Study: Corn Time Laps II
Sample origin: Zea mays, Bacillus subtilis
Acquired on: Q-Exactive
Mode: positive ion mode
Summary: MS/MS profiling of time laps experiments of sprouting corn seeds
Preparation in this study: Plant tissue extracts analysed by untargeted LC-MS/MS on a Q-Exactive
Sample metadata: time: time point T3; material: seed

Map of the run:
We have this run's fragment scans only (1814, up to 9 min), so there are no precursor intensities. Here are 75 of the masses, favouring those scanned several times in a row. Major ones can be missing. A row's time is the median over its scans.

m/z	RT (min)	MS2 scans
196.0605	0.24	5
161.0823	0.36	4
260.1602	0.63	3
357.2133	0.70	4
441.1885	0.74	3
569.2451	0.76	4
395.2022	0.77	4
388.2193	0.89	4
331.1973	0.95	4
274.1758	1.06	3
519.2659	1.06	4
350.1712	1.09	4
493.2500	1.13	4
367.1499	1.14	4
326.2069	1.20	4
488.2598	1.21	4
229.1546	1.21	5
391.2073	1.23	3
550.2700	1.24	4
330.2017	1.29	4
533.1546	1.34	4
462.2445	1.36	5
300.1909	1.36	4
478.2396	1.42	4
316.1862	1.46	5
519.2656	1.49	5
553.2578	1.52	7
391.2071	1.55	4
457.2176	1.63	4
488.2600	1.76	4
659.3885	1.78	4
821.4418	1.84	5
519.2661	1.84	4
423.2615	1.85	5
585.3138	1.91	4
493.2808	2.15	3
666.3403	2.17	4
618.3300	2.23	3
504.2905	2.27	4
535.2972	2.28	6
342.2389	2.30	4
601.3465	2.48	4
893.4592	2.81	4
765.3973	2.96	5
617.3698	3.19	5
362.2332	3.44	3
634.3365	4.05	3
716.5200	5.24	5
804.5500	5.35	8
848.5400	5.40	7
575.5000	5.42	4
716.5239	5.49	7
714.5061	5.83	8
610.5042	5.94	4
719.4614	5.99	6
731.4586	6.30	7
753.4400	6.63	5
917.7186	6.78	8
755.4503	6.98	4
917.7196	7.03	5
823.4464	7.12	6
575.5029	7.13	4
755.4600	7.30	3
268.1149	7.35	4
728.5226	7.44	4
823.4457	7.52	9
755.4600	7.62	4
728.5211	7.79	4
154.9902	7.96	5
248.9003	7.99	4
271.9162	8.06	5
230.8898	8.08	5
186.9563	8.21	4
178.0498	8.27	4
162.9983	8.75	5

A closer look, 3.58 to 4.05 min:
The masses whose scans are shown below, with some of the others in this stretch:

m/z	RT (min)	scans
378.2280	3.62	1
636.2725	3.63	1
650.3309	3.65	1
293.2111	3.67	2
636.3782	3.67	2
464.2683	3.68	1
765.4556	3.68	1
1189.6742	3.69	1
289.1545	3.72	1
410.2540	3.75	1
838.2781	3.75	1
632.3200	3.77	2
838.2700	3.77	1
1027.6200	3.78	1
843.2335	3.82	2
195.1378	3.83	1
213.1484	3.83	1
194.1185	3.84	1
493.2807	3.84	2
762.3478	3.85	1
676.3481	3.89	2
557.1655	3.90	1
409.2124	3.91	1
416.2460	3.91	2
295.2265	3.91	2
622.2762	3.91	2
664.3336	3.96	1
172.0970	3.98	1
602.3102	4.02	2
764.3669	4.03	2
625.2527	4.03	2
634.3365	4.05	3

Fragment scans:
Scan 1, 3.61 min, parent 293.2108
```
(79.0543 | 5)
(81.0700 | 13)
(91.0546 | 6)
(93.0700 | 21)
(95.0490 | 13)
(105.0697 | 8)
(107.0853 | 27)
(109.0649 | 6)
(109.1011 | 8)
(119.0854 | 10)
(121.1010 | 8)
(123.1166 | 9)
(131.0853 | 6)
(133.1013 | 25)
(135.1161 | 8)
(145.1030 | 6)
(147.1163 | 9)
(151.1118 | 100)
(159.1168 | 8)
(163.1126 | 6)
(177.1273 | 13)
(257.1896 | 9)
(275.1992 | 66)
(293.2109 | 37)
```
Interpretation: Ion formula C18H29O3+; adduct and structure open. Confidence 1.00.

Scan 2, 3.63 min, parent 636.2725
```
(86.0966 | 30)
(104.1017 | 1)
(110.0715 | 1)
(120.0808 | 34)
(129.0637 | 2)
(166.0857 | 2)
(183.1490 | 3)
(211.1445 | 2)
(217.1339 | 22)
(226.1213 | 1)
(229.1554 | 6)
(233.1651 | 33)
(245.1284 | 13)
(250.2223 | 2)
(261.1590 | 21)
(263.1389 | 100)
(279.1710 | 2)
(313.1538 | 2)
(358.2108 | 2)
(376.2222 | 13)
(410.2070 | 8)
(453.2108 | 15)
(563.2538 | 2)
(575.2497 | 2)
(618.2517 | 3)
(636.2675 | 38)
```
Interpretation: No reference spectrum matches. Formula: undetermined. By mass alone: 120.0808 C8H10N+, 86.0966 C5H12N+. Possible markers: 120.0808 (phenylalanine immonium), 86.0966 (leucine or isoleucine immonium).

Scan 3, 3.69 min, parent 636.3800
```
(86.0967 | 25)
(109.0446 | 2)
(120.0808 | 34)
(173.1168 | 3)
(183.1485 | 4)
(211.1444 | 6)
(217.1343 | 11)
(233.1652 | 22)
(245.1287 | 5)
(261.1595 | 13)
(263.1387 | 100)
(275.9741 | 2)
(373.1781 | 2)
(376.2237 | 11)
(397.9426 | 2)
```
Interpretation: Ion C35H50N5O6+, likely [M+H]+ of C35H49N5O6; structure open. Confidence 0.98. Likely class: Polypeptides.

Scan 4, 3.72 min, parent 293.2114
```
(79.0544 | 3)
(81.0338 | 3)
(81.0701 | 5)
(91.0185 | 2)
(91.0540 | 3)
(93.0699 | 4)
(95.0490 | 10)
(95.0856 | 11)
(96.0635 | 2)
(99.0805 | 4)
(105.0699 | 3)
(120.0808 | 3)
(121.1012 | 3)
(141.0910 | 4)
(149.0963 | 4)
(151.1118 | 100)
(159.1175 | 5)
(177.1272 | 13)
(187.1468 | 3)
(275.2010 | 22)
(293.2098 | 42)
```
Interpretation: Ion formula C18H29O3+; adduct and structure open. Confidence 1.00.

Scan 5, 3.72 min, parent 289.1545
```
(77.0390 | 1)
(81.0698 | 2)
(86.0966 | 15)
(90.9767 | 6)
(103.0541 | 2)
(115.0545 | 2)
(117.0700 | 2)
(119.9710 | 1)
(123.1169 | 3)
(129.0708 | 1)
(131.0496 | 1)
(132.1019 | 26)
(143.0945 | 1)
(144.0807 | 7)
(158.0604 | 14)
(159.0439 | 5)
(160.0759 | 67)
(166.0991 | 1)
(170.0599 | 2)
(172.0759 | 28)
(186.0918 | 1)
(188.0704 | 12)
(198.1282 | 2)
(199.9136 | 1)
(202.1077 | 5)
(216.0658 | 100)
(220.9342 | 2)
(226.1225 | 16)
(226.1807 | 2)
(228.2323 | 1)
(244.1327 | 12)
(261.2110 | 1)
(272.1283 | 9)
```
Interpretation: Assigned ions: 226.1225 C15H16NO+, 216.0658 C12H10NO3+, 172.0759 C11H10NO+, 160.0759 C10H10NO+, 132.1019 C6H14NO2+, 86.0966 C5H12N+. Ion C16H21N2O3+, likely [M+H]+ of C16H20N2O3; structure open. Confidence 0.75.

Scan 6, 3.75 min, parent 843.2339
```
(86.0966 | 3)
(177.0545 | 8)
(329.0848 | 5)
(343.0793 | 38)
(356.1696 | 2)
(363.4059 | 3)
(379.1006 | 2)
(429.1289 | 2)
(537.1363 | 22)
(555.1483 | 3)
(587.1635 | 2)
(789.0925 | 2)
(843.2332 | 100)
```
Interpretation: Smiglaside C (Not validated), COc1cc(C=CC(=O)OCC2OC(CO)(OC3OC(COC(C)=O)C(OC(C)=O)C(O)C3OC(C)=O)C(OC(=O)C=Cc3ccc(O)c(OC)c3)C2O)ccc1O or a close isomer (C38H44O20, [M+Na]+). Confidence 0.92. Likely class: Carboxylic acids and derivatives.
Chance of each structure for C38H44O20 [M+Na]+:
Smiglaside C (Not validated), COc1cc(C=CC(=O)OCC2OC(CO)(OC3OC(COC(C)=O)C(OC(C)=O)C(O)C3OC(C)=O)C(OC(=O)C=Cc3ccc(O)c(OC)c3)C2O)ccc1O: 41%
COc1cc(C=CC(=O)OCC2OC(COC(C)=O)(OC3OC(COC(C)=O)C(O)C(O)C3OC(C)=O)C(OC(=O)C=Cc3ccc(O)c(OC)c3)C2O)ccc1O: 4%
something else: 55%

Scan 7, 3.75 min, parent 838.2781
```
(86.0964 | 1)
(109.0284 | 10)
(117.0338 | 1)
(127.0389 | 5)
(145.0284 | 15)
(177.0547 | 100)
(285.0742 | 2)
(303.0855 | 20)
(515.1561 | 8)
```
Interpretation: Comes out with scan 6, and together they fit one molecule, C38H44O20, as [M+Na]+ there and [M+NH4]+ here. Smiglaside C (Not validated), COc1cc(C=CC(=O)OCC2OC(CO)(OC3OC(COC(C)=O)C(OC(C)=O)C(O)C3OC(C)=O)C(OC(=O)C=Cc3ccc(O)c(OC)c3)C2O)ccc1O or a close isomer (C38H44O20, [M+NH4]+). Confidence 0.99. Likely class: Carboxylic acids and derivatives.
Chance of each structure for C38H44O20 [M+NH4]+:
Smiglaside C (Not validated), COc1cc(C=CC(=O)OCC2OC(CO)(OC3OC(COC(C)=O)C(OC(C)=O)C(O)C3OC(C)=O)C(OC(=O)C=Cc3ccc(O)c(OC)c3)C2O)ccc1O: 35%
COc1cc(C=CC(=O)OCC2OC(COC(C)=O)(OC3OC(COC(C)=O)C(O)C(O)C3O)C(OC(=O)C=Cc3ccc(O)c(OC)c3)C2OC(C)=O)ccc1O: 3%
something else: 62%

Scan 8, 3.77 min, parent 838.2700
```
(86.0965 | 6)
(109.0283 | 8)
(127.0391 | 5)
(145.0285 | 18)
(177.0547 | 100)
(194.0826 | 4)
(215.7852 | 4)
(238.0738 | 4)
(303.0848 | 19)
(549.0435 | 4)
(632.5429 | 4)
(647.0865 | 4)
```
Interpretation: Assigned ions: 303.0848 C16H15O6+, 177.0547 C10H9O3+, 145.0285 C9H5O2+, 109.0283 C6H5O2+. Smiglaside C (Not validated), COc1cc(C=CC(=O)OCC2OC(CO)(OC3OC(COC(C)=O)C(OC(C)=O)C(O)C3OC(C)=O)C(OC(=O)C=Cc3ccc(O)c(OC)c3)C2O)ccc1O or a close isomer (C38H44O20, [M+NH4]+). Confidence 0.97. Likely class: Carboxylic acids and derivatives.
Chance of each structure for C38H44O20 [M+NH4]+:
Smiglaside C (Not validated), COc1cc(C=CC(=O)OCC2OC(CO)(OC3OC(COC(C)=O)C(OC(C)=O)C(O)C3OC(C)=O)C(OC(=O)C=Cc3ccc(O)c(OC)c3)C2O)ccc1O: 35%
COc1cc(C=CC(=O)OCC2OC(COC(C)=O)(OC3OC(COC(C)=O)C(O)C(O)C3O)C(OC(=O)C=Cc3ccc(O)c(OC)c3)C2OC(C)=O)ccc1O: 3%
something else: 62%

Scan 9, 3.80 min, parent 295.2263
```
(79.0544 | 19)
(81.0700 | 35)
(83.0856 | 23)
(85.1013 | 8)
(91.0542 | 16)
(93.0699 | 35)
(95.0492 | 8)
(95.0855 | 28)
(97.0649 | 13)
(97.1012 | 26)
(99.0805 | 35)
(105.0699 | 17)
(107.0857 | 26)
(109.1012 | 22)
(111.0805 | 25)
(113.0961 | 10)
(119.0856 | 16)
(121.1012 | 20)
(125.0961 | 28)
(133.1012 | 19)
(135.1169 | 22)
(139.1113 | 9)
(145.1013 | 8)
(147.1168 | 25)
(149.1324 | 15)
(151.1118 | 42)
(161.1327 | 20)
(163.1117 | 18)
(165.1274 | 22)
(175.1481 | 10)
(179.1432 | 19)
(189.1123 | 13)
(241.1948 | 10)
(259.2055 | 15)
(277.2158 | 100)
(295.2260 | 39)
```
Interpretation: Ion formula C18H31O3+; adduct and structure open. Confidence 1.00. Likely class: Fatty Acyls.

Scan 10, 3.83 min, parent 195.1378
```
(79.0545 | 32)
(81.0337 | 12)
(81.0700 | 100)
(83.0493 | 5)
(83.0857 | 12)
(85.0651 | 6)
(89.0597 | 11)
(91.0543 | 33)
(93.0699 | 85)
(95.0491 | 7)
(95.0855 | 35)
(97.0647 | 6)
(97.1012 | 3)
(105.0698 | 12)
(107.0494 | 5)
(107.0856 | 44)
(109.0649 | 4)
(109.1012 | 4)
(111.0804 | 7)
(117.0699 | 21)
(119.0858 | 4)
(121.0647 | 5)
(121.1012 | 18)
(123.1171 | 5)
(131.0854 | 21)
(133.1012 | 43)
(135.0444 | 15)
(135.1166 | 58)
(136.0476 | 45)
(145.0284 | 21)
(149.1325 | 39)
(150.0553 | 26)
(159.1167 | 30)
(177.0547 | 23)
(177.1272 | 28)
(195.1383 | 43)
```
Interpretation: Assigned ions: 135.1166 C10H15+, 93.0699 C7H9+, 81.0700 C6H9+. Ion formula C12H19O2+; adduct and structure open. Confidence 1.00.

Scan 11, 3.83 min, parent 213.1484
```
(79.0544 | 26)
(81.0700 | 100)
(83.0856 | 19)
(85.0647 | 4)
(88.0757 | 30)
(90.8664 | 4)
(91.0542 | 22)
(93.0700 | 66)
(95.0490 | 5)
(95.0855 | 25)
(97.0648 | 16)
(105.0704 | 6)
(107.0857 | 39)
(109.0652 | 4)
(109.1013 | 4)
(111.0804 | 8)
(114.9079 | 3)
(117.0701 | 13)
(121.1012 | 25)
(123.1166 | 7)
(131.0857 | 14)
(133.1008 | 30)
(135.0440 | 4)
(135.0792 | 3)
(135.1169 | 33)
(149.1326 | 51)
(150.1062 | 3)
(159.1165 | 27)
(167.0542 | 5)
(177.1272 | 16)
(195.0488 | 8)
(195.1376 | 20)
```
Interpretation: Ion formula C12H21O3+; adduct and structure open. Confidence 1.00.

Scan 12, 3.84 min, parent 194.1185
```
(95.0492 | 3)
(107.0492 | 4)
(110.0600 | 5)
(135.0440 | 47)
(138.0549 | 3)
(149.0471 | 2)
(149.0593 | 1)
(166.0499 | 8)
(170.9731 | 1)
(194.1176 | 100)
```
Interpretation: Peaks explained: 138.0549 C7H8NO2+, 135.0440 C8H7O2+, 110.0600 C6H8NO+, 107.0492 C7H7O+, 95.0492 C6H7O+. Ion formula C11H16NO2+; adduct and structure open. Confidence 0.92.

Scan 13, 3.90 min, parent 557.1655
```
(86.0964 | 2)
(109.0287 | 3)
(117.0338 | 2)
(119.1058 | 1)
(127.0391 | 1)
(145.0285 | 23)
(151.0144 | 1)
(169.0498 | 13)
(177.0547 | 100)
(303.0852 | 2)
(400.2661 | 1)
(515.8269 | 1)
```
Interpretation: Ion formula C28H29O12+; adduct and structure open. Confidence 0.91.

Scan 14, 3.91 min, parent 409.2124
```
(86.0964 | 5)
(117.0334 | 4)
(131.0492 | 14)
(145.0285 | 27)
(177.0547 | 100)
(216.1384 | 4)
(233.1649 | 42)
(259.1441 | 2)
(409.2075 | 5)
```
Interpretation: Fragments: 233.1649 C14H21N2O+, 177.0547 C10H9O3+, 145.0285 C9H5O2+, 131.0492 C9H7O+. Ion C24H29N2O4+, likely [M+H]+ of C24H28N2O4; structure open. Confidence 0.99.
Chance of each structure for C24H28N2O4 [M+H]+:
COc1cc(C=CC(=O)NCCCCCNC(=O)C=Cc2ccccc2)ccc1O (in silico): 17%
COc1cc(C=CC(=O)N(CCCCCN)C(=O)C=Cc2ccccc2)ccc1O (in silico): 4%
something else: 79%

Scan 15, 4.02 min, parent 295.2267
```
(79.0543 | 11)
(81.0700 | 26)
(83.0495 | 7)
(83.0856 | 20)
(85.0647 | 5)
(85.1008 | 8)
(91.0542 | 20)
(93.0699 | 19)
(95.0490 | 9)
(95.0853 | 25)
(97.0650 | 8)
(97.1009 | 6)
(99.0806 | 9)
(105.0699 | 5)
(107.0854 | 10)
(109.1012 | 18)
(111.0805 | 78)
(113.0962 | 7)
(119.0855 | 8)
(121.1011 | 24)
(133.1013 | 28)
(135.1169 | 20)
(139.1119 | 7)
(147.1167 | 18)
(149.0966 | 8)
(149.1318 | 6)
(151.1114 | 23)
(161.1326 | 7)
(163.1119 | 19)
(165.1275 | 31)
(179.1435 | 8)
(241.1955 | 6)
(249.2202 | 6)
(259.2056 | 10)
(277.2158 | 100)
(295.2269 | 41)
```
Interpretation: Ion formula C18H31O3+; adduct and structure open. Confidence 1.00.

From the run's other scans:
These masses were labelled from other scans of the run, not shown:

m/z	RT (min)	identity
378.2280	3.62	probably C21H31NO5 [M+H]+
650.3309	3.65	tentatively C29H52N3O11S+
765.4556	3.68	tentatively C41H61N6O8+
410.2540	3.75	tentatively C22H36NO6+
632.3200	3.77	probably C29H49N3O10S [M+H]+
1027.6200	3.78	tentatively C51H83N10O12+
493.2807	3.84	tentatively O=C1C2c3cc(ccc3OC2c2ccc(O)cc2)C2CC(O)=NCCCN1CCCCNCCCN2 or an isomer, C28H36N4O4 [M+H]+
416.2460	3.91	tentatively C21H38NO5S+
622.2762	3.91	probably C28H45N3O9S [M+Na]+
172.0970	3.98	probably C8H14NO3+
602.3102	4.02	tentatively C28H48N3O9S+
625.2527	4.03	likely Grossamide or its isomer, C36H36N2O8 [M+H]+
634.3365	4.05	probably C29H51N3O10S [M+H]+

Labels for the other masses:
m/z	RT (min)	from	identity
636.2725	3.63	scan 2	not assigned
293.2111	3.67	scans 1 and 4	C18H29O3+
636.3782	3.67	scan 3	probably C35H49N5O6 [M+H]+
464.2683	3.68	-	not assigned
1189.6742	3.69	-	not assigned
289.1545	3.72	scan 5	probably C16H20N2O3 [M+H]+
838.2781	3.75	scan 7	Smiglaside C (Not validated) or an isomer, C38H44O20 [M+NH4]+
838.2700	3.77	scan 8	Smiglaside C (Not validated) or an isomer, C38H44O20 [M+NH4]+
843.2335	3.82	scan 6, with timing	probably [M+Na]+ of the molecule that gives 838.2781 (Smiglaside C (Not validated) or an isomer)
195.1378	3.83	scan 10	C12H19O2+
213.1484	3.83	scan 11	C12H21O3+
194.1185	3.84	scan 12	C11H16NO2+
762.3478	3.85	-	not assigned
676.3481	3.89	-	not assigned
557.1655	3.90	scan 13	C28H29O12+
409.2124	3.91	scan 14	probably C24H28N2O4 [M+H]+
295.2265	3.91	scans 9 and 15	C18H31O3+
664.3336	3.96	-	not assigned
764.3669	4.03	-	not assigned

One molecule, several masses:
- At 3.75 min, 2 masses probably come from one molecule, Smiglaside C (Not validated) or an isomer (C38H44O20): 838.2781 [M+NH4]+ and 843.2335 [M+Na]+.